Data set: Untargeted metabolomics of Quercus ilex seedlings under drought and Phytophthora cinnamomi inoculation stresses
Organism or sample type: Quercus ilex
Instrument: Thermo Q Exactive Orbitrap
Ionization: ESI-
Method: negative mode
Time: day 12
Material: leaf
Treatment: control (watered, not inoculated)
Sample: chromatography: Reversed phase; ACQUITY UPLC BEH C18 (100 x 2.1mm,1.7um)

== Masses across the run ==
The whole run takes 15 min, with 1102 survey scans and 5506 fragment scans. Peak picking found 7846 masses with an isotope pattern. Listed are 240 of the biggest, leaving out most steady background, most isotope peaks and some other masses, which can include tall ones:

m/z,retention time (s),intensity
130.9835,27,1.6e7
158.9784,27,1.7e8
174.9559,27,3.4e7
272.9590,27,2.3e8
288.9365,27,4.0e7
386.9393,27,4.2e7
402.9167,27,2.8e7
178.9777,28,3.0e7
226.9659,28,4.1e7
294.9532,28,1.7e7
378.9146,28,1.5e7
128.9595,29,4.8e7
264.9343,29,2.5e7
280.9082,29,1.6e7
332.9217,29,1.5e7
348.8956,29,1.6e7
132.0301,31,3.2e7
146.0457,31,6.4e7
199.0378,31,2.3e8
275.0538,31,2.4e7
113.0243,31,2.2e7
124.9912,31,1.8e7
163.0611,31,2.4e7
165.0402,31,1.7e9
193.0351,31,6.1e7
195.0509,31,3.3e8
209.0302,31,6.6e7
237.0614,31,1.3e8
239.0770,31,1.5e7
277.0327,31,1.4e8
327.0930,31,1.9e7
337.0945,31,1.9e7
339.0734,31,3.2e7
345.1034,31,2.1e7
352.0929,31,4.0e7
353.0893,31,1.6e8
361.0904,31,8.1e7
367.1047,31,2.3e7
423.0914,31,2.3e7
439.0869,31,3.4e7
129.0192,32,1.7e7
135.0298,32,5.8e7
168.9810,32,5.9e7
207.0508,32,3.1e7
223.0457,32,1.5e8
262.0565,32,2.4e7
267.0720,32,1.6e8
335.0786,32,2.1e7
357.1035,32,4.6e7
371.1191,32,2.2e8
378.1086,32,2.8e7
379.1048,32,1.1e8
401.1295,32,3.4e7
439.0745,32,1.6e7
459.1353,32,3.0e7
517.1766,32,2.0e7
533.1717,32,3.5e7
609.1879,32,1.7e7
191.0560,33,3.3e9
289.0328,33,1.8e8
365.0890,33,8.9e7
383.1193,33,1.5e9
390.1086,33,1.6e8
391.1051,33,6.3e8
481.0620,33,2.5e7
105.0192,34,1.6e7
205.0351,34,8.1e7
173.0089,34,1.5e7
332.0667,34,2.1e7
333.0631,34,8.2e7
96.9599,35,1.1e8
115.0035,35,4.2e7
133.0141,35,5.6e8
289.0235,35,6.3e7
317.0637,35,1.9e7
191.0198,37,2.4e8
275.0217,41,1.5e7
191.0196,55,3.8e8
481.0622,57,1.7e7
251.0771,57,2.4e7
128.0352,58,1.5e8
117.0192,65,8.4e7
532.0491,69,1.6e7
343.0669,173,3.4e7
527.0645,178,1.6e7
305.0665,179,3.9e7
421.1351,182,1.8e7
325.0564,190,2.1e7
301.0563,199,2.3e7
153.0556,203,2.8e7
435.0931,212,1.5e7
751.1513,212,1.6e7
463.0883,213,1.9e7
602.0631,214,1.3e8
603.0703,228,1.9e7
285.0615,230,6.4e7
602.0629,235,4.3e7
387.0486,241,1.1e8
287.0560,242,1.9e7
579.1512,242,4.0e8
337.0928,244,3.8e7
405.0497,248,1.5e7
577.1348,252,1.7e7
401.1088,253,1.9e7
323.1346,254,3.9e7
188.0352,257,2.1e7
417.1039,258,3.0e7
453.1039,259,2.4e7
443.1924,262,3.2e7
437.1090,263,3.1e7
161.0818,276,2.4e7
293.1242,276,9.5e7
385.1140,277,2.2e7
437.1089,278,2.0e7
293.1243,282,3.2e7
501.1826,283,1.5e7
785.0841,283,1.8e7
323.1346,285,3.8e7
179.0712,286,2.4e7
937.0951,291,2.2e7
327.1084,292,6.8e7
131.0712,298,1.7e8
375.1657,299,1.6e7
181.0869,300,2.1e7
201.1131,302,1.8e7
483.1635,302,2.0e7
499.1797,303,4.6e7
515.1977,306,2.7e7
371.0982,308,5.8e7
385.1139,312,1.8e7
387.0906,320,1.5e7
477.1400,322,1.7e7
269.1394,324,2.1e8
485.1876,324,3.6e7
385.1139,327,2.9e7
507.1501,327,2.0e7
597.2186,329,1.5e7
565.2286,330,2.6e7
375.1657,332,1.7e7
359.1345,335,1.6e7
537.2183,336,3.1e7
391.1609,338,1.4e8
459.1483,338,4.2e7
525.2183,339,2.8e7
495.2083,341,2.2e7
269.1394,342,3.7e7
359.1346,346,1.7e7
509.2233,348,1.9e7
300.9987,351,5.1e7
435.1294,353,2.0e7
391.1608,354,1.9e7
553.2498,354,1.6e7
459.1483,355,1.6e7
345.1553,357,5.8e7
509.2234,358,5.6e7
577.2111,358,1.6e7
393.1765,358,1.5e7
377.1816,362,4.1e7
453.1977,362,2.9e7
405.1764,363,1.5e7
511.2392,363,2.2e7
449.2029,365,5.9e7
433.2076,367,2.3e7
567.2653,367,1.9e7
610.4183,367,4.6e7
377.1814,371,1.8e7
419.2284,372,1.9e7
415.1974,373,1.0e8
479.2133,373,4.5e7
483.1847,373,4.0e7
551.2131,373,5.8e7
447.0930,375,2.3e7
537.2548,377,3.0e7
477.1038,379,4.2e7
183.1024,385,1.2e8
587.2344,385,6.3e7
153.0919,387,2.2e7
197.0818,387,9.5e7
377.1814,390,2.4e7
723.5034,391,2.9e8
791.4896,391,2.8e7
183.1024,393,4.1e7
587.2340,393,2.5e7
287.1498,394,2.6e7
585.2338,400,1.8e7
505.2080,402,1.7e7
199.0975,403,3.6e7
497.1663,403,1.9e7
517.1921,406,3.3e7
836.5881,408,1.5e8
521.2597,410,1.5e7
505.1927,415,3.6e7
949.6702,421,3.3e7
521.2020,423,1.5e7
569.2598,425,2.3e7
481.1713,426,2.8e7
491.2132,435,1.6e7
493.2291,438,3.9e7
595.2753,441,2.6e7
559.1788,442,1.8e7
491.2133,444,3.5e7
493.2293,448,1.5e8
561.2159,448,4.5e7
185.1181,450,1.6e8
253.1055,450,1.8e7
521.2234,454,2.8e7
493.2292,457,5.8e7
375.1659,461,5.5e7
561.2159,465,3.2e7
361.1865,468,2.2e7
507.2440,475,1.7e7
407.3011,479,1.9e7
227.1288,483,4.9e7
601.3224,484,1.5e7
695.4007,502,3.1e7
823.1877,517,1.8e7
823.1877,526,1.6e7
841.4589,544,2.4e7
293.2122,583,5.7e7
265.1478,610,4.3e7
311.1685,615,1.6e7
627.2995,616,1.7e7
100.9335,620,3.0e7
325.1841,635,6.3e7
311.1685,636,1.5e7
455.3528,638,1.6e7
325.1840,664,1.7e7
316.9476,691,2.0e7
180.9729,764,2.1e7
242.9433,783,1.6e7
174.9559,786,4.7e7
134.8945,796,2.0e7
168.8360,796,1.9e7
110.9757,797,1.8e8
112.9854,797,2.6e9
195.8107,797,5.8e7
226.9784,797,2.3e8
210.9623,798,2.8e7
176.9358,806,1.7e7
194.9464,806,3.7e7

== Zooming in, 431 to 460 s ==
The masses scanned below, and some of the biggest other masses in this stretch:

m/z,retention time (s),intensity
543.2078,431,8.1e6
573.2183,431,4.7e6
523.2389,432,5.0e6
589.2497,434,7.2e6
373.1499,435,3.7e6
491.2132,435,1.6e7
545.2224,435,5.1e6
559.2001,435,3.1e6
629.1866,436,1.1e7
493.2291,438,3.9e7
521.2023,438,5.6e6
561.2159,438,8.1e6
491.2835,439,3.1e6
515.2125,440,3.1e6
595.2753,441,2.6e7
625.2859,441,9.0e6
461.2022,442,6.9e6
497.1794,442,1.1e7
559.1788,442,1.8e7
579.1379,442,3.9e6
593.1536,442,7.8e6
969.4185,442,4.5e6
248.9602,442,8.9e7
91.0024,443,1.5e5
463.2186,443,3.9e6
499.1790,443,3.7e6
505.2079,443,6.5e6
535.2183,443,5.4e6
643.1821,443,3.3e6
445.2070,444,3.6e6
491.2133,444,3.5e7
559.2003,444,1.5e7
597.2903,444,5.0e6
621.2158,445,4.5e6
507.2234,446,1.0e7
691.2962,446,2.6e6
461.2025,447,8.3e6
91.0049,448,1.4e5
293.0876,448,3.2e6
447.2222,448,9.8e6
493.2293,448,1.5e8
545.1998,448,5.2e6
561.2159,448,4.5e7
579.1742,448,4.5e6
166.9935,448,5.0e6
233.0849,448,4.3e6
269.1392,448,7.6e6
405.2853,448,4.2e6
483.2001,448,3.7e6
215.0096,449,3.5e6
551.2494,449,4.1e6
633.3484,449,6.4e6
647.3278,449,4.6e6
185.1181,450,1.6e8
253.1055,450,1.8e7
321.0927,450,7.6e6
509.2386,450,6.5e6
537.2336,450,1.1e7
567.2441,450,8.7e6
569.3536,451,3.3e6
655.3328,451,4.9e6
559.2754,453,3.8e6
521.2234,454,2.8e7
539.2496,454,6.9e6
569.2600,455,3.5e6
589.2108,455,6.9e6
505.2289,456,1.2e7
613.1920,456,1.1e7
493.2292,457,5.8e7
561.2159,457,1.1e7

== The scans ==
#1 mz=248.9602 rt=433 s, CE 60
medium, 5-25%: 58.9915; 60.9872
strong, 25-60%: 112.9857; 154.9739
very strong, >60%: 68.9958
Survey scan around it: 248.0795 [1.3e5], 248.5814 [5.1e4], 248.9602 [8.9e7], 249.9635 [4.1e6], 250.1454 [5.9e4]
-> The ion is C4F6NaO4-. This ion alone may not settle the call.
Annotated peaks: 68.9958 CF3-; 112.9857 C2F3O2-; 154.9739 C2F4NaO2- loss of C2F2O2

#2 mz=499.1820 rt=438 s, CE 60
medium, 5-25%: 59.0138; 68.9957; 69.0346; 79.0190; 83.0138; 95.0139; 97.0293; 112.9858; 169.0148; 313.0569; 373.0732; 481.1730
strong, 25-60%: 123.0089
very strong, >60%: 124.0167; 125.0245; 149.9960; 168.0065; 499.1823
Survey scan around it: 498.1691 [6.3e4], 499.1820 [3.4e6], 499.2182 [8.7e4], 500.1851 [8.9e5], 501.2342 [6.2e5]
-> Ion C23H31O12-, likely [M-H]- of C23H32O12; structure open.
Annotated peaks: 59.0138 C2H3O2-; 69.0346 C4H5O-; 79.0190 C5H3O-; 83.0138 C4H3O2-; 95.0139 C5H3O2-; 97.0293 C5H5O2-; 124.0167 C6H4O3-•; 125.0245 C6H5O3-; 168.0065 C7H4O5-•; 169.0148 C7H5O5-; 313.0569 C13H13O9-; 481.1730 C23H29O11- loss of H2O; 499.1823 C23H31O12- (precursor)

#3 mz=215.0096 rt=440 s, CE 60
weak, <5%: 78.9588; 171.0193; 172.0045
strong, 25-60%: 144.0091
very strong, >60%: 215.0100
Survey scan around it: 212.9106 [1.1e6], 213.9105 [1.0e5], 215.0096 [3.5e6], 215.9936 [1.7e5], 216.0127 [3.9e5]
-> Ion C10H3N2O4-, likely [M-H]- of C10H4N2O4; structure open.
Ranked candidates for C10H4N2O4 [M-H]-: pyrrolo[3,4-f]isoindole-1,3,5,7-tetrone, O=c1[nH]c(=O)c2cc3c(=O)[nH]c(=O)c3cc12 0.49; pyrrolo[3,4-e]isoindole-1,3,6,8-tetrone, O=c1[nH]c(=O)c2c1ccc1c(=O)[nH]c(=O)c12 0.11; 3,5-diiminofuro[3,4-f][2]benzofuran-1,7-dione, N=c1oc(=O)c2cc3c(=O)oc(=N)c3cc12 0.04; none of these 0.36

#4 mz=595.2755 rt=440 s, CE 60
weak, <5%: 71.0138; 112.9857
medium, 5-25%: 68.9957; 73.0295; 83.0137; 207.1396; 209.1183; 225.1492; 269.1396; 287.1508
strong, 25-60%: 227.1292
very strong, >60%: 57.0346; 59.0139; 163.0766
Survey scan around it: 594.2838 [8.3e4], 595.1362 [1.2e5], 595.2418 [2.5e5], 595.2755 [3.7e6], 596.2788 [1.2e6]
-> Ion C30H43O12-, likely [M-H]- of C30H44O12; structure open.
Annotated peaks: 57.0346 C3H5O-; 59.0139 C2H3O2-; 71.0138 C3H3O2-; 73.0295 C3H5O2-; 83.0137 C4H3O2-; 163.0766 C10H11O2-; 207.1396 C13H19O2-; 209.1183 C12H17O3-; 225.1492 C13H21O3-; 227.1292 C12H19O4-; 269.1396 C14H21O5-; 287.1508 C14H23O6-

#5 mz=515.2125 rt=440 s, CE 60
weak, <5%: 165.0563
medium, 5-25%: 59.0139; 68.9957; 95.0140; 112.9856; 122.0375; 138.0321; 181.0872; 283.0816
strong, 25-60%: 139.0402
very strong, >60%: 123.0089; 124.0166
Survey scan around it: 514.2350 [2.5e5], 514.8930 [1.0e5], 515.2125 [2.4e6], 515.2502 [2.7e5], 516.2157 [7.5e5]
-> Ion C23H30F3N4O6-; neutral C23H31F3N4O6, RDBE 9; structure open.
Annotated peaks: 59.0139 C2H3O2-; 68.9957 CF3-; 95.0140 C5H3O2-; 112.9856 C2F3O2-; 139.0402 C7H7O3-; 181.0872 C10H13O3-; 283.0816 C12H10F3N4O-

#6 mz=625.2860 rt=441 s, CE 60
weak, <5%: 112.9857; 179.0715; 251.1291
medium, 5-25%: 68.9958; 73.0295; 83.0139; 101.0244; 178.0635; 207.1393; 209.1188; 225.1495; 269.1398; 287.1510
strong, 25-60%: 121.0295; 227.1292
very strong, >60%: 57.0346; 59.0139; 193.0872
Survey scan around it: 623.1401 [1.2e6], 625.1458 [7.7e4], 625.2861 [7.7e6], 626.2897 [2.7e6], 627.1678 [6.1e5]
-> Ion formula probably C31H45O13-.
Annotated peaks: 57.0346 C3H5O-; 59.0139 C2H3O2-; 73.0295 C3H5O2-; 83.0139 C4H3O2-; 101.0244 C4H5O3-; 121.0295 C7H5O2-; 178.0635 C10H10O3-•; 179.0715 C10H11O3-; 193.0872 C11H13O3-; 207.1393 C13H19O2-; 209.1188 C12H17O3-; 225.1495 C13H21O3-; 227.1292 C12H19O4-; 251.1291 C14H19O4-; 269.1398 C14H21O5-; 287.1510 C14H23O6-

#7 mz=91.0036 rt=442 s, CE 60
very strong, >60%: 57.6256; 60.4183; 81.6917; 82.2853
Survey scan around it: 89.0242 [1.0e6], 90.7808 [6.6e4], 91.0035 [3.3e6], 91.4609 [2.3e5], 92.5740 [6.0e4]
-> Ion formula probably C2H3O4-. This scan alone may not settle the call.

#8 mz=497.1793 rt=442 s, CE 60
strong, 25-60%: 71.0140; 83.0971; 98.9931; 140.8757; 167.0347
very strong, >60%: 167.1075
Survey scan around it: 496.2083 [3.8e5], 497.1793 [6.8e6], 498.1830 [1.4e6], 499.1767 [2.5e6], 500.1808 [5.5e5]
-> Ion C21H34ClO11-, likely [M+Cl]- of C21H34O11; structure open. This ion alone may not settle the call.
Annotated peaks: 71.0140 C3H3O2-; 167.0347 C8H7O4-; 167.1075 C10H15O2-

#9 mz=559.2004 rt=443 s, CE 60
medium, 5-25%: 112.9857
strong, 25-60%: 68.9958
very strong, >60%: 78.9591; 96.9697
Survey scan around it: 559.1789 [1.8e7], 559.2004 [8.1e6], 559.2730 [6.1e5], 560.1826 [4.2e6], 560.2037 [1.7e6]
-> The ion is C23H36NaO14-. This ion alone may not settle the call. Much of the strong signal is not assigned to this ion. The spectrum may be mixed.

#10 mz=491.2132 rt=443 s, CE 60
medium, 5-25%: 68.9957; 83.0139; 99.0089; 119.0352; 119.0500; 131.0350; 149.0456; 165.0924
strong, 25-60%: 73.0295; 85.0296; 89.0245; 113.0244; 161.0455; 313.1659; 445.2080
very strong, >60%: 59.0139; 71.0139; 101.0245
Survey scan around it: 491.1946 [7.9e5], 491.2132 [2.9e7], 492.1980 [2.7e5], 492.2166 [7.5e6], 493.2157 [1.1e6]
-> The ion is C22H35O12-.
Annotated peaks: 59.0139 C2H3O2-; 71.0139 C3H3O2-; 73.0295 C3H5O2-; 83.0139 C4H3O2-; 85.0296 C4H5O2-; 89.0245 C3H5O3-; 99.0089 C4H3O3-; 101.0245 C4H5O3-; 113.0244 C5H5O3-; 119.0352 C4H7O4-; 119.0500 C8H7O-; 131.0350 C5H7O4-; 149.0456 C5H9O5-; 161.0455 C6H9O5-; 165.0924 C10H13O2-; 313.1659 C16H25O6-; 445.2080 C21H33O10- loss of CH2O2

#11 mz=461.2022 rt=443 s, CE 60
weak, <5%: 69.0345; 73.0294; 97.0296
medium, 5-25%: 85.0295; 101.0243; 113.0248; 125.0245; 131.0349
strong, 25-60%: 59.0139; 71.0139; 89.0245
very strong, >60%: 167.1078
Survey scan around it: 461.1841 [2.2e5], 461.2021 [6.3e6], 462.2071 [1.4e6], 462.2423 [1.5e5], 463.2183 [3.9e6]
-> Elutes with scan 8, and the two masses fit one molecule, C21H34O11, as [M+Cl]- there and [M-H]- here. That would make the ion C21H33O11-.
Annotated peaks: 59.0139 C2H3O2-; 69.0345 C4H5O-; 71.0139 C3H3O2-; 73.0294 C3H5O2-; 85.0295 C4H5O2-; 89.0245 C3H5O3-; 97.0296 C5H5O2-; 101.0243 C4H5O3-; 113.0248 C5H5O3-; 125.0245 C6H5O3-; 131.0349 C5H7O4-; 167.1078 C10H15O2-

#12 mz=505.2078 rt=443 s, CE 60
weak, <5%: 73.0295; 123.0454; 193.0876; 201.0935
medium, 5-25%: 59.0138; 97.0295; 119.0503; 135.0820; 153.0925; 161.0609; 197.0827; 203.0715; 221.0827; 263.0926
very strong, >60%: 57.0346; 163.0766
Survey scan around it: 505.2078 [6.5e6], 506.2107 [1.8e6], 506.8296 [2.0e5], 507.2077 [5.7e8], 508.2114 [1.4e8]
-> Ion formula probably C26H33O10-.
Annotated peaks: 57.0346 C3H5O-; 59.0138 C2H3O2-; 73.0295 C3H5O2-; 97.0295 C5H5O2-; 119.0503 C8H7O-; 123.0454 C7H7O2-; 135.0820 C9H11O-; 153.0925 C9H13O2-; 161.0609 C10H9O2-; 163.0766 C10H11O2-; 193.0876 C11H13O3-; 197.0827 C10H13O4-; 203.0715 C12H11O3-; 221.0827 C12H13O4-; 263.0926 C14H15O5-

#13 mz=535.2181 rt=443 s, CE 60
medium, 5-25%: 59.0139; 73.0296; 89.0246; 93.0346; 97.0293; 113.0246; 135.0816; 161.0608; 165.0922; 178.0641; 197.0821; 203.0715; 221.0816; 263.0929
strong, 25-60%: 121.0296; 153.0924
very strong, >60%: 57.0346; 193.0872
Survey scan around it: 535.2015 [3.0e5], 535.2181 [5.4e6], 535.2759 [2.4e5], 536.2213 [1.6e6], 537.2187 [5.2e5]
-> Ion formula probably C27H35O11-.
Annotated peaks: 57.0346 C3H5O-; 59.0139 C2H3O2-; 73.0296 C3H5O2-; 89.0246 C3H5O3-; 93.0346 C6H5O-; 97.0293 C5H5O2-; 113.0246 C5H5O3-; 121.0296 C7H5O2-; 135.0816 C9H11O-; 153.0924 C9H13O2-; 161.0608 C10H9O2-; 165.0922 C10H13O2-; 178.0641 C10H10O3-•; 193.0872 C11H13O3-; 197.0821 C10H13O4-; 203.0715 C12H11O3-; 221.0816 C12H13O4-; 263.0929 C14H15O5-

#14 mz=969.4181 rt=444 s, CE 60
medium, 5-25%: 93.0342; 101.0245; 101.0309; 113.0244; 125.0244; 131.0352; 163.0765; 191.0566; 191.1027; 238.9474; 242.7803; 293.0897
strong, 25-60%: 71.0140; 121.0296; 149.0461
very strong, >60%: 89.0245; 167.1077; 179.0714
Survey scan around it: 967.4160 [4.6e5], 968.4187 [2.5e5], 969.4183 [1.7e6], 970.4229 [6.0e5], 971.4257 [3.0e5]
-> Tentatively COC1CC(C2OC3CC(O)CC(OC4OC(CO)C(O)C(O)C4O)C3CC2OC2OC(COC(=O)C=CC3CCC(O)C(O)C3)C(O)C(O)C2OC2OC(CO)C(O)C(O)C2O)CCC1O or a related isomer (C43H70O24, [M-H]-).
Annotated peaks: 71.0140 C3H3O2-; 89.0245 C3H5O3-; 93.0342 C6H5O-; 101.0245 C4H5O3-; 113.0244 C5H5O3-; 121.0296 C7H5O2-; 125.0244 C6H5O3-; 131.0352 C5H7O4-; 149.0461 C5H9O5-; 163.0765 C10H11O2-; 167.1077 C10H15O2-; 179.0714 C10H11O3-; 191.0566 C7H11O6-

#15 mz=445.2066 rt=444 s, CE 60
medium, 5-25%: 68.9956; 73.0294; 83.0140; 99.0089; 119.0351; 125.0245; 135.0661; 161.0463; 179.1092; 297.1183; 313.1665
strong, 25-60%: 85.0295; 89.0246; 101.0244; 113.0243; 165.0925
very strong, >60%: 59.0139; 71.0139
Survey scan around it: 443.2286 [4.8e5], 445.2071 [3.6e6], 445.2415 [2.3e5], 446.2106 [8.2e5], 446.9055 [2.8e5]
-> Comes out with scan 10, and together they fit one molecule, C21H34O10, as [M+HCOO]- there and [M-H]- here. So this ion is probably C21H33O10-.
Annotated peaks: 59.0139 C2H3O2-; 71.0139 C3H3O2-; 73.0294 C3H5O2-; 83.0140 C4H3O2-; 85.0295 C4H5O2-; 89.0246 C3H5O3-; 99.0089 C4H3O3-; 101.0244 C4H5O3-; 113.0243 C5H5O3-; 119.0351 C4H7O4-; 125.0245 C6H5O3-; 135.0661 C5H11O4-; 161.0463 C6H9O5-; 165.0925 C10H13O2-; 313.1665 C16H25O6-

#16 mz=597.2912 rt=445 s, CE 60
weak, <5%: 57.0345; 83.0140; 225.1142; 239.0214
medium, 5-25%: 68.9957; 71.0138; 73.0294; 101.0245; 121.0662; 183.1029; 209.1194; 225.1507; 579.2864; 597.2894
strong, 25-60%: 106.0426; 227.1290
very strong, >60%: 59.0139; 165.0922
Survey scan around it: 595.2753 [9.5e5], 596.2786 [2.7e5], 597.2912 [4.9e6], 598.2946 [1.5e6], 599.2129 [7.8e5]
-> Fragments with one fitting formula: 165.0922 C10H13O2-, 121.0662 C8H9O-, 101.0245 C4H5O3-, 73.0294 C3H5O2-, 71.0138 C3H3O2-, 59.0139 C2H3O2-.

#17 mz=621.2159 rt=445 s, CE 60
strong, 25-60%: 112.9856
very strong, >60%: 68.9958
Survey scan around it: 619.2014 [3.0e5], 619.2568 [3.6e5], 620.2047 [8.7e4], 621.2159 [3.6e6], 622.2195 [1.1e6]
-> Ion formula probably C28H38NaO14-. This ion alone may not settle the call.
Annotated peaks: 68.9958 CH2NaO2-; 112.9856 C2H2NaO4-

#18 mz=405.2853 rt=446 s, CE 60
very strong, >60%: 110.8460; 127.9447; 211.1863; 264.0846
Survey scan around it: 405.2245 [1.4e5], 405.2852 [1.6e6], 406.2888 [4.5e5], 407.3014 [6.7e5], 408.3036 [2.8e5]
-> Ion formula probably C21H41O7-. This scan alone may not settle the call. Much of the strong signal is not assigned to this ion.

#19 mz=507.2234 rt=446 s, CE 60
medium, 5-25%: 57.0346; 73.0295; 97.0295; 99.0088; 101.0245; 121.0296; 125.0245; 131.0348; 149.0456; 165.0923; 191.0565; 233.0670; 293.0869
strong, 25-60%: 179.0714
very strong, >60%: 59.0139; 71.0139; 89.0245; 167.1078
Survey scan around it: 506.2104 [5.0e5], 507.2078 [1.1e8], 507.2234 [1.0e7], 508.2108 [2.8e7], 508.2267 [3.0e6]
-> Ion formula probably C26H35O10-. The call may need more than this one scan. The spectrum may be mixed.
Annotated peaks: 57.0346 C3H5O-; 59.0139 C2H3O2-; 71.0139 C3H3O2-; 73.0295 C3H5O2-; 89.0245 C3H5O3-; 97.0295 C5H5O2-; 99.0088 C4H3O3-; 101.0245 C4H5O3-; 121.0296 C7H5O2-; 125.0245 C6H5O3-; 131.0348 C5H7O4-; 149.0456 C5H9O5-; 165.0923 C10H13O2-; 167.1078 C10H15O2-; 179.0714 C10H11O3-; 191.0565 C7H11O6-; 233.0670 C9H13O7-

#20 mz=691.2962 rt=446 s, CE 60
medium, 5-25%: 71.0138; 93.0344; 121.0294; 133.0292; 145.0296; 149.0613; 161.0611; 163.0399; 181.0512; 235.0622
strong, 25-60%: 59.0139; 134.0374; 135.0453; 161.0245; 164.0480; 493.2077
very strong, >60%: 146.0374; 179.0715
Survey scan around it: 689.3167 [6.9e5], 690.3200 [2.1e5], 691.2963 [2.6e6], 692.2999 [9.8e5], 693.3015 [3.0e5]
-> Ion formula probably C35H47O14-.
Annotated peaks: 59.0139 C2H3O2-; 71.0138 C3H3O2-; 93.0344 C6H5O-; 121.0294 C7H5O2-; 133.0292 C8H5O2-; 134.0374 C8H6O2-•; 135.0453 C8H7O2-; 145.0296 C9H5O2-; 146.0374 C9H6O2-•; 149.0613 C9H9O2-; 161.0245 C9H5O3-; 161.0611 C10H9O2-; 163.0399 C9H7O3-; 164.0480 C9H8O3-•; 179.0715 C10H11O3-; 181.0512 C9H9O4-; 235.0622 C12H11O5-; 493.2077 C25H33O10-

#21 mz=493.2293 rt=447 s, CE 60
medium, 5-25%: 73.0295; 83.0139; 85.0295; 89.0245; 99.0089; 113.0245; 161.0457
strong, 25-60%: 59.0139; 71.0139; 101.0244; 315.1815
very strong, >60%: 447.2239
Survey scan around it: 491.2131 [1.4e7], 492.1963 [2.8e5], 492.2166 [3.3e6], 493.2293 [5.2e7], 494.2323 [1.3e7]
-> The ion is C22H37O12-. Likely class: Prenol lipids.
Annotated peaks: 59.0139 C2H3O2-; 71.0139 C3H3O2-; 73.0295 C3H5O2-; 83.0139 C4H3O2-; 85.0295 C4H5O2-; 89.0245 C3H5O3-; 99.0089 C4H3O3-; 101.0244 C4H5O3-; 113.0245 C5H5O3-; 161.0457 C6H9O5-; 315.1815 C16H27O6-; 447.2239 C21H35O10- loss of CH2O2

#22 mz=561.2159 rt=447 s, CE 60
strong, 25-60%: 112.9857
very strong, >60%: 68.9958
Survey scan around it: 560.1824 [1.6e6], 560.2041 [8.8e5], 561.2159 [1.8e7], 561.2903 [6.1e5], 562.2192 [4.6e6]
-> Appears at about the same time as scan 21, and the two masses fit one molecule, C21H36O10, as [M+HCOO]- there and [M+HCOO+HCOONa]- here. So this ion is probably C23H38NaO14-.
Annotated peaks: 68.9958 CH2NaO2-; 112.9857 C2H2NaO4-

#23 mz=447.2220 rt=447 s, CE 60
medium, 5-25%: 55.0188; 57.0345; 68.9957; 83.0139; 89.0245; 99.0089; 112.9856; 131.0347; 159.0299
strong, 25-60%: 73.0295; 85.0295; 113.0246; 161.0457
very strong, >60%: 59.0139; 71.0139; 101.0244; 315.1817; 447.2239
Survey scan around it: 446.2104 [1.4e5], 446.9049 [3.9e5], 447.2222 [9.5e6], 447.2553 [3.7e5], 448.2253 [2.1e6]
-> Comes out with scan 21, and the two masses fit one molecule, C21H36O10, as [M+HCOO]- there and [M-H]- here. That would make the ion C21H35O10-.
Annotated peaks: 55.0188 C3H3O-; 57.0345 C3H5O-; 59.0139 C2H3O2-; 71.0139 C3H3O2-; 73.0295 C3H5O2-; 83.0139 C4H3O2-; 85.0295 C4H5O2-; 89.0245 C3H5O3-; 99.0089 C4H3O3-; 101.0244 C4H5O3-; 113.0246 C5H5O3-; 131.0347 C5H7O4-; 159.0299 C6H7O5-; 161.0457 C6H9O5-; 315.1817 C16H27O6-; 447.2239 C21H35O10- (precursor)

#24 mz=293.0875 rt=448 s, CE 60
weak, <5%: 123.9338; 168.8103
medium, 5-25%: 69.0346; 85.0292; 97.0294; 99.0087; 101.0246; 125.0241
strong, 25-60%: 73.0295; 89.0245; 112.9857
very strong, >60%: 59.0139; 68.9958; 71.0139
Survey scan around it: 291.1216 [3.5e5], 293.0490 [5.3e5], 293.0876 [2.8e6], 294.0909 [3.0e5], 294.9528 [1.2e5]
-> The ion is C11H17O9-.
Annotated peaks: 59.0139 C2H3O2-; 69.0346 C4H5O-; 71.0139 C3H3O2-; 73.0295 C3H5O2-; 85.0292 C4H5O2-; 89.0245 C3H5O3-; 97.0294 C5H5O2-; 99.0087 C4H3O3-; 101.0246 C4H5O3-; 125.0241 C6H5O3-

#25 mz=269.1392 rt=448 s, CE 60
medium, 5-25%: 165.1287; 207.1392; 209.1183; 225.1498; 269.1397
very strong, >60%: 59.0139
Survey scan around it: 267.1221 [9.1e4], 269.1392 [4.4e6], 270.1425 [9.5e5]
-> The ion is C14H21O5-.
Annotated peaks: 59.0139 C2H3O2-; 165.1287 C11H17O-; 207.1392 C13H19O2- loss of CH2O3; 209.1183 C12H17O3- loss of C2H4O2; 225.1498 C13H21O3- loss of CO2; 269.1397 C14H21O5- (precursor)

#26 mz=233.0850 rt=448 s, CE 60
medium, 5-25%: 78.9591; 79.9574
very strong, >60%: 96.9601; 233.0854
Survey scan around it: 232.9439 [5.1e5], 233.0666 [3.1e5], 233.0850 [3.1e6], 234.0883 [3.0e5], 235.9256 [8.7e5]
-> Ion C10H17O4S-, likely [M-H]- of C10H18O4S; structure open.
Annotated peaks: 96.9601 HO4S-; 233.0854 C10H17O4S- (precursor)

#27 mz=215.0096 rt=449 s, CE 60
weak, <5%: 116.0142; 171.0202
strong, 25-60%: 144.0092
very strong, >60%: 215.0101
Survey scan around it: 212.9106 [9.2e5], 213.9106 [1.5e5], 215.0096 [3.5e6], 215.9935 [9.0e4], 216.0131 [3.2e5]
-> Ion C10H3N2O4-, likely [M-H]- of C10H4N2O4; structure open.
Ranked candidates for C10H4N2O4 [M-H]-: pyrrolo[3,4-f]isoindole-1,3,5,7-tetrone, O=c1[nH]c(=O)c2cc3c(=O)[nH]c(=O)c3cc12 0.49; pyrrolo[3,4-e]isoindole-1,3,6,8-tetrone, O=c1[nH]c(=O)c2c1ccc1c(=O)[nH]c(=O)c12 0.11; 3,5-diiminofuro[3,4-f][2]benzofuran-1,7-dione, N=c1oc(=O)c2cc3c(=O)oc(=N)c3cc12 0.04; none of these 0.36

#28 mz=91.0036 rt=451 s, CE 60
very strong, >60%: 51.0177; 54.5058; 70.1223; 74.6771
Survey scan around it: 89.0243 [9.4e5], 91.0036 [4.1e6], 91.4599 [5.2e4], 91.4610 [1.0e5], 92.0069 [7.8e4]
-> Ion formula probably C2H3O4-. This scan alone may not settle the call. Much of the strong signal is not assigned to this ion.

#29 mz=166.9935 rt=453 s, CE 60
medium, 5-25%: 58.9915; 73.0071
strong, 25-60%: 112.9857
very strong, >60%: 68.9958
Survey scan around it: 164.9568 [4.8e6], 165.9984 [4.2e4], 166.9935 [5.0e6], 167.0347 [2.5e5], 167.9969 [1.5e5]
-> Likely Hexafluoro-2-propanol, OC(C(F)(F)F)C(F)(F)F (C3H2F6O, [M-H]-).
Ranked candidates for C3H2F6O [M-H]-: Hexafluoro-2-propanol, OC(C(F)(F)F)C(F)(F)F 0.72; none of these 0.28
Annotated peaks: 68.9958 CF3- loss of C2HF3O

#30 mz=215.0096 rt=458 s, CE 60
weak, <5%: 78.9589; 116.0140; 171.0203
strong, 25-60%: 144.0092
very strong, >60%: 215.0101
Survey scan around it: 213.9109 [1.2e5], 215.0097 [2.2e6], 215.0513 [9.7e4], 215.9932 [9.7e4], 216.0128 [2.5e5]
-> Ion C10H3N2O4-, likely [M-H]- of C10H4N2O4; structure open.
Ranked candidates for C10H4N2O4 [M-H]-: pyrrolo[3,4-f]isoindole-1,3,5,7-tetrone, O=c1[nH]c(=O)c2cc3c(=O)[nH]c(=O)c3cc12 0.49; pyrrolo[3,4-e]isoindole-1,3,6,8-tetrone, O=c1[nH]c(=O)c2c1ccc1c(=O)[nH]c(=O)c12 0.11; 3,5-diiminofuro[3,4-f][2]benzofuran-1,7-dione, N=c1oc(=O)c2cc3c(=O)oc(=N)c3cc12 0.04; none of these 0.36

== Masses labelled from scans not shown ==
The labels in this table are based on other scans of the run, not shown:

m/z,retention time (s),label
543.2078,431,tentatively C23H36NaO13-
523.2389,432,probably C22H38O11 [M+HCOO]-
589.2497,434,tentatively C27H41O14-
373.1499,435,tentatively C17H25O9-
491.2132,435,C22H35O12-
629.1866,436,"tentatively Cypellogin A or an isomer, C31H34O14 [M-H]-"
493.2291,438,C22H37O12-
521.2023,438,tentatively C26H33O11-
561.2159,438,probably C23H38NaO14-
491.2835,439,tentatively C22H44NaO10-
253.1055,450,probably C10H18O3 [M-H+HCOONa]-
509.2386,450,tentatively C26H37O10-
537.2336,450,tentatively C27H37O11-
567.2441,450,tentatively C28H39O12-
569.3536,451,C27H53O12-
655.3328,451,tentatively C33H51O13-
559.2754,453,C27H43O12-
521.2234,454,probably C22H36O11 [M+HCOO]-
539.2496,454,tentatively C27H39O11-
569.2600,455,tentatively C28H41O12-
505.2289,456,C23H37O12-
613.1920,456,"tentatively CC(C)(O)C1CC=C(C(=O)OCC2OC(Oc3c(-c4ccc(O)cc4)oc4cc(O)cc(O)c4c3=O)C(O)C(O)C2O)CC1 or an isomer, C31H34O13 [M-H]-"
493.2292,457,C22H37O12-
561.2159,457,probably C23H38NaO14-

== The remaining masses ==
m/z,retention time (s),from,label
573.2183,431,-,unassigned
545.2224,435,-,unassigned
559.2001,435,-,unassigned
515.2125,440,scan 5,C23H30F3N4O6-
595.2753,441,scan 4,probably C30H44O12 [M-H]-
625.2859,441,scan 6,tentatively C31H45O13-
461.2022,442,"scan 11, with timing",probably [M-H]- of the molecule that gives 497.1794 (C21H34O11)
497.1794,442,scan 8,probably C21H34O11 [M+Cl]-
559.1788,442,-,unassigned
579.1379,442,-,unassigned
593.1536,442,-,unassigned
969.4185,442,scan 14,"tentatively COC1CC(C2OC3CC(O)CC(OC4OC(CO)C(O)C(O)C4O)C3CC2OC2OC(COC(=O)C=CC3CCC(O)C(O)C3)C(O)C(O)C2OC2OC(CO)C(O)C(O)C2O)CCC1O or an isomer, C43H70O24 [M-H]-"
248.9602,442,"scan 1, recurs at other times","probably C4F6NaO4- (perhaps background, or a peak's tail)"
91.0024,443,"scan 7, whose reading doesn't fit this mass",unassigned
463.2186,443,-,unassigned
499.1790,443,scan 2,probably C23H32O12 [M-H]-
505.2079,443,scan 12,tentatively C26H33O10-
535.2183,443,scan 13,tentatively C27H35O11-
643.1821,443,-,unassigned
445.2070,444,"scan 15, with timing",probably [M-H]- of the molecule that gives 491.2133 (C21H34O10)
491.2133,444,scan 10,"C22H35O12-, which with 445.2070 and 559.2003 fits [M+HCOO]- of C21H34O10"
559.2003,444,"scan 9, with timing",probably [M+HCOO+HCOONa]- of the molecule that gives 491.2133 (C21H34O10)
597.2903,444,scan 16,unassigned
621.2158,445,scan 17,tentatively C28H38NaO14-
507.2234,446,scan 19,tentatively C26H35O10- (the spectrum may be mixed)
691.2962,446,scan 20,tentatively C35H47O14-
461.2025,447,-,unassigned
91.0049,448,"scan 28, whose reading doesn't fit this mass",unassigned
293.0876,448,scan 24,C11H17O9-
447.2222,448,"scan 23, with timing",probably [M-H]- of the molecule that gives 493.2293 (C21H36O10)
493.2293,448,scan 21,"C22H37O12-, which with 447.2222, 483.2001 and 561.2159 fits [M+HCOO]- of C21H36O10"
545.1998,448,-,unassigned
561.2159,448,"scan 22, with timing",probably [M+HCOO+HCOONa]- of the molecule that gives 493.2293 (C21H36O10)
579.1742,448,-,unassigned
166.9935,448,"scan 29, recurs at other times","likely Hexafluoro-2-propanol, C3H2F6O [M-H]- (perhaps background, or a peak's tail)"
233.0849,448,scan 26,probably C10H18O4S [M-H]-
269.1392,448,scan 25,C14H21O5-
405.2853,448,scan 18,tentatively C21H41O7- (the spectrum may be mixed)
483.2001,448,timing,probably [M+Cl]- of the molecule that gives 493.2293 (C21H36O10)
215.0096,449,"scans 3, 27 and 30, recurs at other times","probably C10H4N2O4 [M-H]- (perhaps background, or a peak's tail)"
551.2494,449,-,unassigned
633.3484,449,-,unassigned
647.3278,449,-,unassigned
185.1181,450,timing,probably [M-H]- of the molecule that gives 253.1055 (C10H18O3)
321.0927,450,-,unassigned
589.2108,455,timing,probably [M+HCOO+HCOONa]- of the molecule that gives 521.2234 (C22H36O11)

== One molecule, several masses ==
- At 442 s, 2 masses probably come from one molecule, C21H34O11: 497.1794 [M+Cl]- and 461.2022 [M-H]-.
- At 444 s, 3 masses probably come from one molecule, C21H34O10: 491.2133 [M+HCOO]-, 445.2070 [M-H]- and 559.2003 [M+HCOO+HCOONa]-.
- At 448 s, 4 masses probably come from one molecule, C21H36O10: 493.2293 [M+HCOO]-, 447.2222 [M-H]-, 483.2001 [M+Cl]- and 561.2159 [M+HCOO+HCOONa]-.
- At 450 s, 2 masses probably come from one molecule, C10H18O3: 253.1055 [M-H+HCOONa]- and 185.1181 [M-H]-.
- At 454 s, 2 masses probably come from one molecule, C22H36O11: 521.2234 [M+HCOO]- and 589.2108 [M+HCOO+HCOONa]-.